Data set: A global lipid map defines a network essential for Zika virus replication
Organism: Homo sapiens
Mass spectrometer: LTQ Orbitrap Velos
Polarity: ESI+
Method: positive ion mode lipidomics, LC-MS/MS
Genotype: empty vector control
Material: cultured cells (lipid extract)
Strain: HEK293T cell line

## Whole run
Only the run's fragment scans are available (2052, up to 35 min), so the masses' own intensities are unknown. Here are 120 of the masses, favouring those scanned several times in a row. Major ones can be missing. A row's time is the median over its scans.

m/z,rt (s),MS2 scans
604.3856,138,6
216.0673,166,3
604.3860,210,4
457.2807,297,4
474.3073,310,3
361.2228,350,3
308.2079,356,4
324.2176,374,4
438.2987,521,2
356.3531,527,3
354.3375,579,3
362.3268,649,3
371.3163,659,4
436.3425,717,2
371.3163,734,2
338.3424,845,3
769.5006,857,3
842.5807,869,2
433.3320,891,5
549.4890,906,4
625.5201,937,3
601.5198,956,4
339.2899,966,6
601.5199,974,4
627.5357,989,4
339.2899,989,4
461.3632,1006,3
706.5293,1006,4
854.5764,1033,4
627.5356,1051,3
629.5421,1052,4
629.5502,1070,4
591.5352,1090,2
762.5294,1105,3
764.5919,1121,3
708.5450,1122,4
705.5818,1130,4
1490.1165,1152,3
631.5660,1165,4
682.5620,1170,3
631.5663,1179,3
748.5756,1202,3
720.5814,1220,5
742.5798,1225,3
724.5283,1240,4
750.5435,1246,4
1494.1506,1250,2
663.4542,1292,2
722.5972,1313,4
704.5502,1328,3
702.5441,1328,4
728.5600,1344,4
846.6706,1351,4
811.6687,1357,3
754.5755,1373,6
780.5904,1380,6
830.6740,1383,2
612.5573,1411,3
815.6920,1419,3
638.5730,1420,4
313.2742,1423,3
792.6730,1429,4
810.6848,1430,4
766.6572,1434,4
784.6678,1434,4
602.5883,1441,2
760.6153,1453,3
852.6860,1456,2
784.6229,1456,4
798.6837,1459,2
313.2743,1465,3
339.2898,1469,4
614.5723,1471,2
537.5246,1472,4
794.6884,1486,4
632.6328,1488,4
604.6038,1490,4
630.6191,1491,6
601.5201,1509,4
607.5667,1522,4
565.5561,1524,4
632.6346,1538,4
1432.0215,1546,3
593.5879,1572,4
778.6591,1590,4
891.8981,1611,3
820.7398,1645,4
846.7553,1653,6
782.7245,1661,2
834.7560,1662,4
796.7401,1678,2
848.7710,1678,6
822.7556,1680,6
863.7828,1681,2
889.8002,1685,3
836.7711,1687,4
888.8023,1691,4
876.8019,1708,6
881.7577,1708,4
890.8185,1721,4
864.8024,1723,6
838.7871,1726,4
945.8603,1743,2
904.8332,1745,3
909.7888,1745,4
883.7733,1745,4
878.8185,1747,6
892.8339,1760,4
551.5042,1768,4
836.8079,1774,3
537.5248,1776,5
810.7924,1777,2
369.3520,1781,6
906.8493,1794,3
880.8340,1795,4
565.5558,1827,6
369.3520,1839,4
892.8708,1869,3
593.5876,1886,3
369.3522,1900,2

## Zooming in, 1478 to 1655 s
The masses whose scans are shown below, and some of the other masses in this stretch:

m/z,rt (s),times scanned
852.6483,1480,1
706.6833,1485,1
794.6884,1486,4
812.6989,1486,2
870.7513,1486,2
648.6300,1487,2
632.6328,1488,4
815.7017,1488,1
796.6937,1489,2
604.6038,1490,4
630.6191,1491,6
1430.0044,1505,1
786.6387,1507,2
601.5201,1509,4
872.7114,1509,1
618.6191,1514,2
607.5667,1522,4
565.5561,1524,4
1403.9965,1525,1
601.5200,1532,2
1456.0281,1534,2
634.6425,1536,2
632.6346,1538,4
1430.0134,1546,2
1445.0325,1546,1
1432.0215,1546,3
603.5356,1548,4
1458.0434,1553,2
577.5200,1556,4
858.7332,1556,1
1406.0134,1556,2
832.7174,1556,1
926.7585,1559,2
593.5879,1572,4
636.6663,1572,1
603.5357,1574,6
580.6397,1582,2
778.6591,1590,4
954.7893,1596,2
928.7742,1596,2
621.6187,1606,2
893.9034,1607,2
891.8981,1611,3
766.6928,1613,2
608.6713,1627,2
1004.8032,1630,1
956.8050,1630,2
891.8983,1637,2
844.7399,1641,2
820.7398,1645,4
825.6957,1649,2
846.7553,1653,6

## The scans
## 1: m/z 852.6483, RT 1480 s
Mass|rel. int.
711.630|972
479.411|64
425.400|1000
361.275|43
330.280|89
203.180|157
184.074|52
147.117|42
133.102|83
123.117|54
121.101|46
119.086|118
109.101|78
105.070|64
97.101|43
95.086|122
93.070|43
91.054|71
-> The ion is C49H91NO8P+.
Annotated peaks:
- 91.054 = C7H7+
- 93.070 = C7H9+
- 95.086 = C7H11+
- 97.101 = C7H13+
- 105.070 = C8H9+
- 109.101 = C8H13+
- 119.086 = C9H11+
- 121.101 = C9H13+
- 123.117 = C9H15+
- 133.102 = C10H13+
- 147.117 = C11H15+
- 184.074 = C5H15NO4P+
- 203.180 = C15H23+
- 330.280 = C22H36NO+
- 361.275 = C23H37O3+
- 425.400 = C27H53O3+
- 479.411 = C30H55O4+
- 711.630 = C47H83O4+

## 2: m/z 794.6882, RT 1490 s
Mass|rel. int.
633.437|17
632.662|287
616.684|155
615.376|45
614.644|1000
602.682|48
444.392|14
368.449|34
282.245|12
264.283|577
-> The ion is C48H92NO7+. A better scan would help confirm this.

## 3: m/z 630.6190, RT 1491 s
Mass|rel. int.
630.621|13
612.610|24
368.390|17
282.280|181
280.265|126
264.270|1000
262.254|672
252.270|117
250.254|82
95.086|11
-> [M+H-H2O]+ of Cer 42:2;O2, C42H81NO3 (rule-based lipid annotation).
Annotated peaks:
- 250.254 = C17H32N+
- 252.270 = C17H34N+
- 262.254 = C18H32N+
- 264.270 = C18H34N+
- 280.265 = C18H34NO+
- 282.280 = C18H36NO+
- 630.621 = C42H80NO2+ precursor

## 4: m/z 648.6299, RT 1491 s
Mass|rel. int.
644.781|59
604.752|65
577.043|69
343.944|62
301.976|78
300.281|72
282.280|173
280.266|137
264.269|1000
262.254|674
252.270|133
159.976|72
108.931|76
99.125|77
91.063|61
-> Comes out with scan 3, and together they fit one molecule, C42H81NO3, as [M+H-H2O]+ there and [M+H]+ here. [M+H]+ of Cer 42:2;O2, C42H81NO3 (rule-based lipid annotation). Only the total of carbons and double bonds is known.
Annotated peaks:
- 252.270 = C17H34N+
- 262.254 = C18H32N+
- 264.269 = C18H34N+
- 282.280 = C18H36NO+

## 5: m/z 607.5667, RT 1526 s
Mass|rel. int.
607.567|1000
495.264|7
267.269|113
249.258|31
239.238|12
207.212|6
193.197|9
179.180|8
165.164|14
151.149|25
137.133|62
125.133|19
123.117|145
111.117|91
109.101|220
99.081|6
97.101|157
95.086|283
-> The ion is C39H75O4+.
Annotated peaks:
- 95.086 = C7H11+
- 97.101 = C7H13+
- 109.101 = C8H13+
- 111.117 = C8H15+
- 123.117 = C9H15+
- 125.133 = C9H17+
- 137.133 = C10H17+
- 151.149 = C11H19+
- 165.164 = C12H21+
- 239.238 = C16H31O+
- 249.258 = C18H33+
- 267.269 = C18H35O+
- 607.567 = C39H75O4+ precursor

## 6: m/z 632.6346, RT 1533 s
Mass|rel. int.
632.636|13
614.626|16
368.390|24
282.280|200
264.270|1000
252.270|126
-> ceramide; Cer 18:1;O2/24:0; C42H83NO3; [M+H-H2O]+.
Annotated peaks:
- 252.270 = C17H34N+
- 264.270 = C18H34N+
- 282.280 = C18H36NO+
- 632.636 = C42H82NO2+ precursor

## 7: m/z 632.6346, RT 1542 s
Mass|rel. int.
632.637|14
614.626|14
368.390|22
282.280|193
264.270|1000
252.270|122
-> Lipid: Cer 18:1;O2/24:0 (C42H83NO3, [M+H-H2O]+). Double-bond positions are not determined.
Annotated peaks:
- 252.270 = C17H34N+
- 264.270 = C18H34N+
- 282.280 = C18H36NO+
- 632.637 = C42H82NO2+ precursor

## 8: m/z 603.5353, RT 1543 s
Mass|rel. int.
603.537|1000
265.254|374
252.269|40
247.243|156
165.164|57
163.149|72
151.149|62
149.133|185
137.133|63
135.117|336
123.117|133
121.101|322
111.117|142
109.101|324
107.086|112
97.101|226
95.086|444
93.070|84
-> Likely formula C39H72O5 ([M+H-H2O]+, ion C39H71O4+). Class: Glycerolipids.
Annotated peaks:
- 93.070 = C7H9+
- 95.086 = C7H11+
- 97.101 = C7H13+
- 107.086 = C8H11+
- 109.101 = C8H13+
- 111.117 = C8H15+
- 121.101 = C9H13+
- 123.117 = C9H15+
- 135.117 = C10H15+
- 137.133 = C10H17+
- 149.133 = C11H17+
- 151.149 = C11H19+
- 163.149 = C12H19+
- 165.164 = C12H21+
- 247.243 = C18H31+
- 265.254 = C18H33O+
- 603.537 = C39H71O4+ precursor

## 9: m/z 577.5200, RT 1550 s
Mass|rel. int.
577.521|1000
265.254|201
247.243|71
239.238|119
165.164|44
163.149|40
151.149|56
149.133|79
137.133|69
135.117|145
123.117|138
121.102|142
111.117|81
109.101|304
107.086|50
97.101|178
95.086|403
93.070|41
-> The ion is C37H69O4+.
Annotated peaks:
- 93.070 = C7H9+
- 95.086 = C7H11+
- 97.101 = C7H13+
- 107.086 = C8H11+
- 109.101 = C8H13+
- 111.117 = C8H15+
- 121.102 = C9H13+
- 123.117 = C9H15+
- 135.117 = C10H15+
- 137.133 = C10H17+
- 149.133 = C11H17+
- 151.149 = C11H19+
- 163.149 = C12H19+
- 165.164 = C12H21+
- 239.238 = C16H31O+
- 247.243 = C18H31+
- 265.254 = C18H33O+
- 577.521 = C37H69O4+ precursor

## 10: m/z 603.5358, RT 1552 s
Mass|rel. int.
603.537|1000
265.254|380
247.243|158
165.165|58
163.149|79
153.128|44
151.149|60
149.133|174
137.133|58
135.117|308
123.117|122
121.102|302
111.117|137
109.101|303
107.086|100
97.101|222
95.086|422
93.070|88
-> Likely formula C39H72O5 ([M+H-H2O]+, ion C39H71O4+). Class: Glycerolipids.
Annotated peaks:
- 93.070 = C7H9+
- 95.086 = C7H11+
- 97.101 = C7H13+
- 107.086 = C8H11+
- 109.101 = C8H13+
- 111.117 = C8H15+
- 121.102 = C9H13+
- 123.117 = C9H15+
- 135.117 = C10H15+
- 137.133 = C10H17+
- 149.133 = C11H17+
- 151.149 = C11H19+
- 153.128 = C10H17O+
- 163.149 = C12H19+
- 165.165 = C12H21+
- 247.243 = C18H31+
- 265.254 = C18H33O+
- 603.537 = C39H71O4+ precursor

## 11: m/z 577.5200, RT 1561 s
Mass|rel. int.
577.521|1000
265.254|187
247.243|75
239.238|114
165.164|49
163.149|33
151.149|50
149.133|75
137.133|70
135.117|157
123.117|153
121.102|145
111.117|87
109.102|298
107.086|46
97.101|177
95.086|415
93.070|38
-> The ion is C37H69O4+.
Annotated peaks:
- 93.070 = C7H9+
- 95.086 = C7H11+
- 97.101 = C7H13+
- 107.086 = C8H11+
- 109.102 = C8H13+
- 111.117 = C8H15+
- 121.102 = C9H13+
- 123.117 = C9H15+
- 135.117 = C10H15+
- 137.133 = C10H17+
- 149.133 = C11H17+
- 151.149 = C11H19+
- 163.149 = C12H19+
- 165.164 = C12H21+
- 239.238 = C16H31O+
- 247.243 = C18H31+
- 265.254 = C18H33O+
- 577.521 = C37H69O4+ precursor

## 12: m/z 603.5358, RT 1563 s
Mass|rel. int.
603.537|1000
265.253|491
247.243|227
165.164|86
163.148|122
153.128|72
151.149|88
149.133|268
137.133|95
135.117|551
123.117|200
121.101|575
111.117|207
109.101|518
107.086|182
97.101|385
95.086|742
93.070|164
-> Likely formula C39H72O5 ([M+H-H2O]+, ion C39H71O4+).
Annotated peaks:
- 93.070 = C7H9+
- 95.086 = C7H11+
- 97.101 = C7H13+
- 107.086 = C8H11+
- 109.101 = C8H13+
- 111.117 = C8H15+
- 121.101 = C9H13+
- 123.117 = C9H15+
- 135.117 = C10H15+
- 137.133 = C10H17+
- 149.133 = C11H17+
- 151.149 = C11H19+
- 153.128 = C10H17O+
- 163.148 = C12H19+
- 165.164 = C12H21+
- 247.243 = C18H31+
- 265.253 = C18H33O+
- 603.537 = C39H71O4+ precursor

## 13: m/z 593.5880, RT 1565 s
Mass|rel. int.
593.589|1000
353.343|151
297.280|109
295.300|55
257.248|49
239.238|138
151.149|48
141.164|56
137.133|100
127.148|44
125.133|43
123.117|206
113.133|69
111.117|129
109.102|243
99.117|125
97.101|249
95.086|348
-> Tentative composition C39H77O3+. Another ion of the same compound would help confirm this.
Annotated peaks:
- 95.086 = C7H11+
- 97.101 = C7H13+
- 99.117 = C7H15+
- 109.102 = C8H13+
- 111.117 = C8H15+
- 113.133 = C8H17+
- 123.117 = C9H15+
- 125.133 = C9H17+
- 127.148 = C9H19+
- 137.133 = C10H17+
- 141.164 = C10H21+
- 151.149 = C11H19+
- 239.238 = C16H31O+
- 257.248 = C16H33O2+
- 295.300 = C20H39O+
- 297.280 = C19H37O2+
- 353.343 = C23H45O2+
- 593.589 = C39H77O3+ precursor

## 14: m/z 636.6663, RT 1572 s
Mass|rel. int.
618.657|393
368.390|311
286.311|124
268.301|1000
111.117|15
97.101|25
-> [M+H]+ of C42H85NO2; a weak lead is N-[(2S,3R)-3-hydroxyoctadecan-2-yl]tetracosanamide, CCCCCCCCCCCCCCCCCCCCCCCC(=O)NC(C)C(O)CCCCCCCCCCCCCCC or something close to it.
Annotated peaks:
- 268.301 = C18H38N+
- 286.311 = C18H40NO+
- 368.390 = C24H50NO+
- 618.657 = C42H84NO+ loss of H2O

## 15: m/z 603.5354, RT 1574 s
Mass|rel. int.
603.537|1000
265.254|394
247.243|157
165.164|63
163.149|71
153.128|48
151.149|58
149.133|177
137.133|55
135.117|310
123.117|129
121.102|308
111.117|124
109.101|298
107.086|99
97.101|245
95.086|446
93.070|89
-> Likely formula C39H72O5 ([M+H-H2O]+, ion C39H71O4+). Class: Glycerolipids.
Annotated peaks:
- 93.070 = C7H9+
- 95.086 = C7H11+
- 97.101 = C7H13+
- 107.086 = C8H11+
- 109.101 = C8H13+
- 111.117 = C8H15+
- 121.102 = C9H13+
- 123.117 = C9H15+
- 135.117 = C10H15+
- 137.133 = C10H17+
- 149.133 = C11H17+
- 151.149 = C11H19+
- 153.128 = C10H17O+
- 163.149 = C12H19+
- 165.164 = C12H21+
- 247.243 = C18H31+
- 265.254 = C18H33O+
- 603.537 = C39H71O4+ precursor

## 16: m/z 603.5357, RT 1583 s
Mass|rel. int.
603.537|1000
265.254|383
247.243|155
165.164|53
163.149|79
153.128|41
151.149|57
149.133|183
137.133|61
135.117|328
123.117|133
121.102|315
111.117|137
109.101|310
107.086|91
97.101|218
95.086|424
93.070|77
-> Likely formula C39H72O5 ([M+H-H2O]+, ion C39H71O4+).
Annotated peaks:
- 93.070 = C7H9+
- 95.086 = C7H11+
- 97.101 = C7H13+
- 107.086 = C8H11+
- 109.101 = C8H13+
- 111.117 = C8H15+
- 121.102 = C9H13+
- 123.117 = C9H15+
- 135.117 = C10H15+
- 137.133 = C10H17+
- 149.133 = C11H17+
- 151.149 = C11H19+
- 153.128 = C10H17O+
- 163.149 = C12H19+
- 165.164 = C12H21+
- 247.243 = C18H31+
- 265.254 = C18H33O+
- 603.537 = C39H71O4+ precursor

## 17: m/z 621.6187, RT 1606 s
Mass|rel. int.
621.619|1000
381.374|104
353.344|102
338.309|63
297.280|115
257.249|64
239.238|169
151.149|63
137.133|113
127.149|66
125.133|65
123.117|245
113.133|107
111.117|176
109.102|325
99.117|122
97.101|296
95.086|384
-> Candidate ion formulas, none certain: C41H81O3+ 0.83. Top candidate: [M+H]+ of C41H80O3. Under C41H81O3+: assigned ions: 381.374 C25H49O2+, 353.344 C23H45O2+, 297.280 C19H37O2+, 257.249 C16H33O2+, 239.238 C16H31O+, 151.149 C11H19+, 137.133 C10H17+, 127.149 C9H19+, 125.133 C9H17+, 123.117 C9H15+, 113.133 C8H17+, 111.117 C8H15+, 109.102 C8H13+, 99.117 C7H15+, 97.101 C7H13+, 95.086 C7H11+.

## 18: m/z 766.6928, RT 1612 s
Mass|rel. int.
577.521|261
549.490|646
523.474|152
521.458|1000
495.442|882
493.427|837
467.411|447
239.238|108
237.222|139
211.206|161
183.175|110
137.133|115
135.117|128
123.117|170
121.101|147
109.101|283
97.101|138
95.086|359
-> Level 3: TG 44:1 | C47H88O6 | [M+NH4]+. Only the total of carbons and double bonds is known.
Annotated peaks:
- 95.086 = C7H11+
- 97.101 = C7H13+
- 109.101 = C8H13+
- 121.101 = C9H13+
- 123.117 = C9H15+
- 135.117 = C10H15+
- 137.133 = C10H17+
- 183.175 = C12H23O+
- 211.206 = C14H27O+
- 237.222 = C16H29O+
- 239.238 = C16H31O+
- 467.411 = C29H55O4+
- 493.427 = C31H57O4+
- 495.442 = C31H59O4+
- 521.458 = C33H61O4+
- 523.474 = C33H63O4+
- 549.490 = C35H65O4+
- 577.521 = C37H69O4+

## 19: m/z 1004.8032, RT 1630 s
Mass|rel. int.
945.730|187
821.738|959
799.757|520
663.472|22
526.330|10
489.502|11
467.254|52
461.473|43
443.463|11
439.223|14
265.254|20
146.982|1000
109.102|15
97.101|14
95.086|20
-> Likely formula C58H112NO8P ([M+Na]+, ion C58H112NNaO8P+).
Annotated peaks:
- 146.982 = C2H5NaO4P+
- 461.473 = C32H61O+
- 467.254 = C23H41NaO6P+
- 945.730 = C55H103NaO8P+ loss of C3H9N

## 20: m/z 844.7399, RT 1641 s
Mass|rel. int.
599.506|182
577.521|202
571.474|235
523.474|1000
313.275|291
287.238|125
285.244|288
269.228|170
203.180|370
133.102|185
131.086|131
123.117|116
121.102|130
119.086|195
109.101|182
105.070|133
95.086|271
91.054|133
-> triacylglycerol; TG 50:4; C53H94O6; [M+NH4]+.
Annotated peaks:
- 91.054 = C7H7+
- 95.086 = C7H11+
- 105.070 = C8H9+
- 109.101 = C8H13+
- 119.086 = C9H11+
- 121.102 = C9H13+
- 123.117 = C9H15+
- 131.086 = C10H11+
- 133.102 = C10H13+
- 203.180 = C15H23+
- 269.228 = C20H29+
- 285.244 = C17H33O3+
- 287.238 = C20H31O+
- 313.275 = C19H37O3+
- 523.474 = C33H63O4+
- 571.474 = C37H63O4+
- 577.521 = C37H69O4+
- 599.506 = C39H67O4+

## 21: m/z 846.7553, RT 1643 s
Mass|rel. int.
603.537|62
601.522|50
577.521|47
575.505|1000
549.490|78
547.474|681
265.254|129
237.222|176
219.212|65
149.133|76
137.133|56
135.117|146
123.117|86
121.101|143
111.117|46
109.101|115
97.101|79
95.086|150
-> [M+NH4]+ of TG 50:3, C53H96O6 (rule-based lipid annotation). Only the total of carbons and double bonds is known.
Annotated peaks:
- 95.086 = C7H11+
- 97.101 = C7H13+
- 109.101 = C8H13+
- 111.117 = C8H15+
- 121.101 = C9H13+
- 123.117 = C9H15+
- 135.117 = C10H15+
- 137.133 = C10H17+
- 149.133 = C11H17+
- 219.212 = C16H27+
- 237.222 = C16H29O+
- 265.254 = C18H33O+
- 547.474 = C35H63O4+
- 549.490 = C35H65O4+
- 575.505 = C37H67O4+
- 577.521 = C37H69O4+
- 601.522 = C39H69O4+
- 603.537 = C39H71O4+

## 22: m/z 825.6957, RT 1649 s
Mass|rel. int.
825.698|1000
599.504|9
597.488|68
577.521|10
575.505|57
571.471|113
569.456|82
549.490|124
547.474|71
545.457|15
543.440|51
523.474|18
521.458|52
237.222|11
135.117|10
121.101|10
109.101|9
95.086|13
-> Likely formula C51H94O6 ([M+Na]+, ion C51H94NaO6+). Class: Glycerolipids.
Annotated peaks:
- 95.086 = C7H11+
- 109.101 = C8H13+
- 121.101 = C9H13+
- 135.117 = C10H15+
- 237.222 = C16H29O+
- 521.458 = C33H61O4+
- 547.474 = C35H63O4+
- 549.490 = C35H65O4+
- 569.456 = C35H62NaO4+
- 597.488 = C37H66NaO4+
- 825.698 = C51H94NaO6+ precursor

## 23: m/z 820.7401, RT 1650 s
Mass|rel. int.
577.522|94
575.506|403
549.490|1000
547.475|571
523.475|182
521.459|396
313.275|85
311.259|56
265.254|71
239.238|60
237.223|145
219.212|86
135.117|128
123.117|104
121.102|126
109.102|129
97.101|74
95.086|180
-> Elutes with scan 22, and the two masses fit one molecule, C51H94O6, as [M+Na]+ there and [M+NH4]+ here. Lipid: TG 48:2 (C51H94O6, [M+NH4]+).
Annotated peaks:
- 95.086 = C7H11+
- 97.101 = C7H13+
- 109.102 = C8H13+
- 121.102 = C9H13+
- 123.117 = C9H15+
- 135.117 = C10H15+
- 219.212 = C16H27+
- 237.223 = C16H29O+
- 239.238 = C16H31O+
- 265.254 = C18H33O+
- 311.259 = C19H35O3+
- 313.275 = C19H37O3+
- 521.459 = C33H61O4+
- 523.475 = C33H63O4+
- 547.475 = C35H63O4+
- 549.490 = C35H65O4+
- 575.506 = C37H67O4+
- 577.522 = C37H69O4+

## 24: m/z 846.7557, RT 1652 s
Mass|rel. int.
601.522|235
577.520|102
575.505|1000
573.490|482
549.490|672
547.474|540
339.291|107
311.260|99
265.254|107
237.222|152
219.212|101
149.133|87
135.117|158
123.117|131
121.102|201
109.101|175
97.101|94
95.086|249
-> Level 3: TG 50:3 | C53H96O6 | [M+NH4]+.
Annotated peaks:
- 95.086 = C7H11+
- 97.101 = C7H13+
- 109.101 = C8H13+
- 121.102 = C9H13+
- 123.117 = C9H15+
- 135.117 = C10H15+
- 149.133 = C11H17+
- 219.212 = C16H27+
- 237.222 = C16H29O+
- 265.254 = C18H33O+
- 311.260 = C19H35O3+
- 339.291 = C21H39O3+
- 547.474 = C35H63O4+
- 549.490 = C35H65O4+
- 573.490 = C37H65O4+
- 575.505 = C37H67O4+
- 577.520 = C37H69O4+
- 601.522 = C39H69O4+

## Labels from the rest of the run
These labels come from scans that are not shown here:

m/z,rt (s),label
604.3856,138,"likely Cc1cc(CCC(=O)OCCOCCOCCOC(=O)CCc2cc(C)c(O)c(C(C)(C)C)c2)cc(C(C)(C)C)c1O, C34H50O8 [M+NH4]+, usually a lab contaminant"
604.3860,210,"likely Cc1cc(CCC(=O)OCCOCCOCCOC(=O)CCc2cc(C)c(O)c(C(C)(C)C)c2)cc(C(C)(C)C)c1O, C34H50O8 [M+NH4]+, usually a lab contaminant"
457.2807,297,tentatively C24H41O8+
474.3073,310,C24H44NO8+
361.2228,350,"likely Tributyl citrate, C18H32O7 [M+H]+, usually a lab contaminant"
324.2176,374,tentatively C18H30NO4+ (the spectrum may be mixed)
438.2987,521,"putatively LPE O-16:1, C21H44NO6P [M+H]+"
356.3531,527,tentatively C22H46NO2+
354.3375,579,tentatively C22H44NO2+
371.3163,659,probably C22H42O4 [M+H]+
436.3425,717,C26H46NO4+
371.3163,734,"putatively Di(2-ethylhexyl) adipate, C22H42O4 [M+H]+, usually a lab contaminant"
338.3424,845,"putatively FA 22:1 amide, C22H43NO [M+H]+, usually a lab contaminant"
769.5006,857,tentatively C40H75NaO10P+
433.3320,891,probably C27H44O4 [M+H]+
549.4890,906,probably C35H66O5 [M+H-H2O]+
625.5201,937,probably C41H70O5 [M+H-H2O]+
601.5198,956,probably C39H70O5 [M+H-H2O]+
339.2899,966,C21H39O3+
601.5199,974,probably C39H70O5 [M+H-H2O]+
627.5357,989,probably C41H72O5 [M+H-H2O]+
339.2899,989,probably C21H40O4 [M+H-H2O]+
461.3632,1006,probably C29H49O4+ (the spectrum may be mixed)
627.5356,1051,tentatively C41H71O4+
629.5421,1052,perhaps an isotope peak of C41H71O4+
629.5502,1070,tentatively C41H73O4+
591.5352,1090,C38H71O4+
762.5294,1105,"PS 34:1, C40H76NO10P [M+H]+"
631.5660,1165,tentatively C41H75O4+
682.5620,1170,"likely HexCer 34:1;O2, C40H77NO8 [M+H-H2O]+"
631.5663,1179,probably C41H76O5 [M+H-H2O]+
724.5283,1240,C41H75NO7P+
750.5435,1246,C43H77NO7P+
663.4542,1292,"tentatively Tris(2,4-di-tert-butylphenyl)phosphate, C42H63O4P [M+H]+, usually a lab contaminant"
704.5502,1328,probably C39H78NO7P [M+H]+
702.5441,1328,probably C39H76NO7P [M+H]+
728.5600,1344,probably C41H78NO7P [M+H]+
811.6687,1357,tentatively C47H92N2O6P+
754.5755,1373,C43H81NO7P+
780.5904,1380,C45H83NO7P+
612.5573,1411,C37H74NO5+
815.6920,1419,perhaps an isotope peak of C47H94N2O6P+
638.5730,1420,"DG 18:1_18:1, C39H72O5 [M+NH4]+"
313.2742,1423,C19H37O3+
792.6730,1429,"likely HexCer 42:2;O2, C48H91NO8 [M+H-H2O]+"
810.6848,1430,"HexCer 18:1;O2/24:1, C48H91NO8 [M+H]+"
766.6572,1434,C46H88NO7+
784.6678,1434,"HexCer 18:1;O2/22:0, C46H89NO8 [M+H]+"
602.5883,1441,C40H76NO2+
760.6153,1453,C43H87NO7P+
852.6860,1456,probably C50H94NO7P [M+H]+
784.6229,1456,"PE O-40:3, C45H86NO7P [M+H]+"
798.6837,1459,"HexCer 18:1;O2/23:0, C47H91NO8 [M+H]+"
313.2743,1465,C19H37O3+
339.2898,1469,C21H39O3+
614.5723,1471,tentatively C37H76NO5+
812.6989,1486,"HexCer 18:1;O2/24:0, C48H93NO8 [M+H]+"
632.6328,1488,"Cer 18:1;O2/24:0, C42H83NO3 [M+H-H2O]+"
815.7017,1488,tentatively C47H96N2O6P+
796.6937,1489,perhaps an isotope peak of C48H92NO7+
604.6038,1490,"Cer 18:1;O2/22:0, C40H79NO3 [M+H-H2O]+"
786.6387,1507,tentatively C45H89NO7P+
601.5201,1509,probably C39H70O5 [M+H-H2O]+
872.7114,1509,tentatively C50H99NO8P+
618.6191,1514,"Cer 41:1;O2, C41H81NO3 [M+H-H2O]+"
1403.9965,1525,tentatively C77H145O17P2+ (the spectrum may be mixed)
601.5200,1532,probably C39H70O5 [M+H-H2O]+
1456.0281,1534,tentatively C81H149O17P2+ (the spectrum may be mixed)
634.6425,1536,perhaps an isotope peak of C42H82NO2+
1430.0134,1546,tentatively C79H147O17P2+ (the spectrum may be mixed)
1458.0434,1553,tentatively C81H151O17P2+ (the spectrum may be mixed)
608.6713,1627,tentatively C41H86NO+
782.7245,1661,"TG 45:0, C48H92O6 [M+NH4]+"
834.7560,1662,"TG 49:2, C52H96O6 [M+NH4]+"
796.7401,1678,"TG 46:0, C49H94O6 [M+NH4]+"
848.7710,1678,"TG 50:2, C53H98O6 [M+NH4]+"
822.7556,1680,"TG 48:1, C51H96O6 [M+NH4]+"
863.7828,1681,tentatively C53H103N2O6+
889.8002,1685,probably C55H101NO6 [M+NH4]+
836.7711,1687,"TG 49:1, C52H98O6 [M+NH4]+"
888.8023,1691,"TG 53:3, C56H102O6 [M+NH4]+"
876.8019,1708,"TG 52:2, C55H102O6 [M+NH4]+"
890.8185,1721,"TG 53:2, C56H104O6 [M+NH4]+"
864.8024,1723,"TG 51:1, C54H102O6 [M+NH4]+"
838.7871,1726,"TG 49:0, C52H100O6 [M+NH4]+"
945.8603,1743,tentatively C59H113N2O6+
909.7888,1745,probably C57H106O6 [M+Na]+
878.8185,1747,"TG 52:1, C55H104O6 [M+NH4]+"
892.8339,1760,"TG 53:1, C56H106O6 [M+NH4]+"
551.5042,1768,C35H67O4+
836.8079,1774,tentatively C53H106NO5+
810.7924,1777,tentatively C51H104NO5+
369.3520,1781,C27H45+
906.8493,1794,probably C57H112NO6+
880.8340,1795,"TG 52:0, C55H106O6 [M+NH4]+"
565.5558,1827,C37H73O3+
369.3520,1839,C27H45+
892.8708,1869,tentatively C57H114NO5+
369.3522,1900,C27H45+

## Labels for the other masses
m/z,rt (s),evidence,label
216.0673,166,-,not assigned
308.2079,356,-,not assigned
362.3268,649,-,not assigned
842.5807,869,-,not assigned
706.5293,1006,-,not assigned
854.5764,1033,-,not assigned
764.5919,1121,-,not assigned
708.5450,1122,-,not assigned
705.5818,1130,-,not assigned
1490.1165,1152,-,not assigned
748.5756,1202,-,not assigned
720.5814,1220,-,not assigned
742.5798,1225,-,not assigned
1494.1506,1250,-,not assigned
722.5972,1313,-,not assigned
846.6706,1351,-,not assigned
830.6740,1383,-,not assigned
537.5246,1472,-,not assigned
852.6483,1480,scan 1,C49H91NO8P+
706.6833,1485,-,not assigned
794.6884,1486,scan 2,probably C48H92NO7+
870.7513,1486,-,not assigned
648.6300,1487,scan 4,"Cer 42:2;O2, C42H81NO3 [M+H]+"
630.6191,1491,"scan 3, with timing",probably [M+H-H2O]+ of the molecule that gives 648.6300 (Cer 42:2;O2)
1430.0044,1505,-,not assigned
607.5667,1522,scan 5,C39H75O4+
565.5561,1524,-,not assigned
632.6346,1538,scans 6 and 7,"Cer 18:1;O2/24:0, C42H83NO3 [M+H-H2O]+"
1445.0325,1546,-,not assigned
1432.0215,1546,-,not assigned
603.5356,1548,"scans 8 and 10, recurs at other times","probably C39H72O5 [M+H-H2O]+ (perhaps background, or a peak's tail)"
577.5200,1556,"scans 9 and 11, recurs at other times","C37H69O4+ (perhaps background, or a peak's tail)"
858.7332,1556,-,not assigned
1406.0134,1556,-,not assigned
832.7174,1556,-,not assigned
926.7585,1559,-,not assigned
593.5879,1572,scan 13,tentatively C39H77O3+
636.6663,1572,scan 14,"tentatively N-[(2S,3R)-3-hydroxyoctadecan-2-yl]tetracosanamide or an isomer, C42H85NO2 [M+H]+"
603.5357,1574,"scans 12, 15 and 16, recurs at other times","probably C39H72O5 [M+H-H2O]+ (perhaps background, or a peak's tail)"
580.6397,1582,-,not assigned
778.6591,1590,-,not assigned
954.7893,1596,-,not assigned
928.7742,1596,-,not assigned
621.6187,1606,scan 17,not assigned
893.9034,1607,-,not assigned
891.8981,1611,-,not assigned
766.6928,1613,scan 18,"TG 44:1, C47H88O6 [M+NH4]+"
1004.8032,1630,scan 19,probably C58H112NO8P [M+Na]+
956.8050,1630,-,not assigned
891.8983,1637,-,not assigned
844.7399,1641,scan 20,"TG 50:4, C53H94O6 [M+NH4]+"
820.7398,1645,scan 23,"TG 48:2, C51H94O6 [M+NH4]+"
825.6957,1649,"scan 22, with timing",probably [M+Na]+ of the molecule that gives 820.7398 (TG 48:2)
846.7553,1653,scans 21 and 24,"TG 50:3, C53H96O6 [M+NH4]+"
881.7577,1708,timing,probably [M+Na]+ of the molecule that gives 876.8019 (TG 52:2)
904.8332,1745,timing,probably [M+NH4]+ of the molecule that gives 909.7888 (C57H106O6)
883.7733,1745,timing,probably [M+Na]+ of the molecule that gives 878.8185 (TG 52:1)
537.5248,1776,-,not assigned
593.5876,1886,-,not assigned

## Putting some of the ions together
- At 1487 s, 2 masses probably come from one molecule, Cer 42:2;O2 (C42H81NO3): 648.6300 [M+H]+ and 630.6191 [M+H-H2O]+.
- At 1645 s, 2 masses probably come from one molecule, TG 48:2 (C51H94O6): 820.7398 [M+NH4]+ and 825.6957 [M+Na]+.
- At 1708 s, 2 masses probably come from one molecule, TG 52:2 (C55H102O6): 876.8019 [M+NH4]+ and 881.7577 [M+Na]+.
- At 1745 s, 2 masses probably come from one molecule, C57H106O6: 909.7888 [M+Na]+ and 904.8332 [M+NH4]+.
- At 1747 s, 2 masses probably come from one molecule, TG 52:1 (C55H104O6): 878.8185 [M+NH4]+ and 883.7733 [M+Na]+.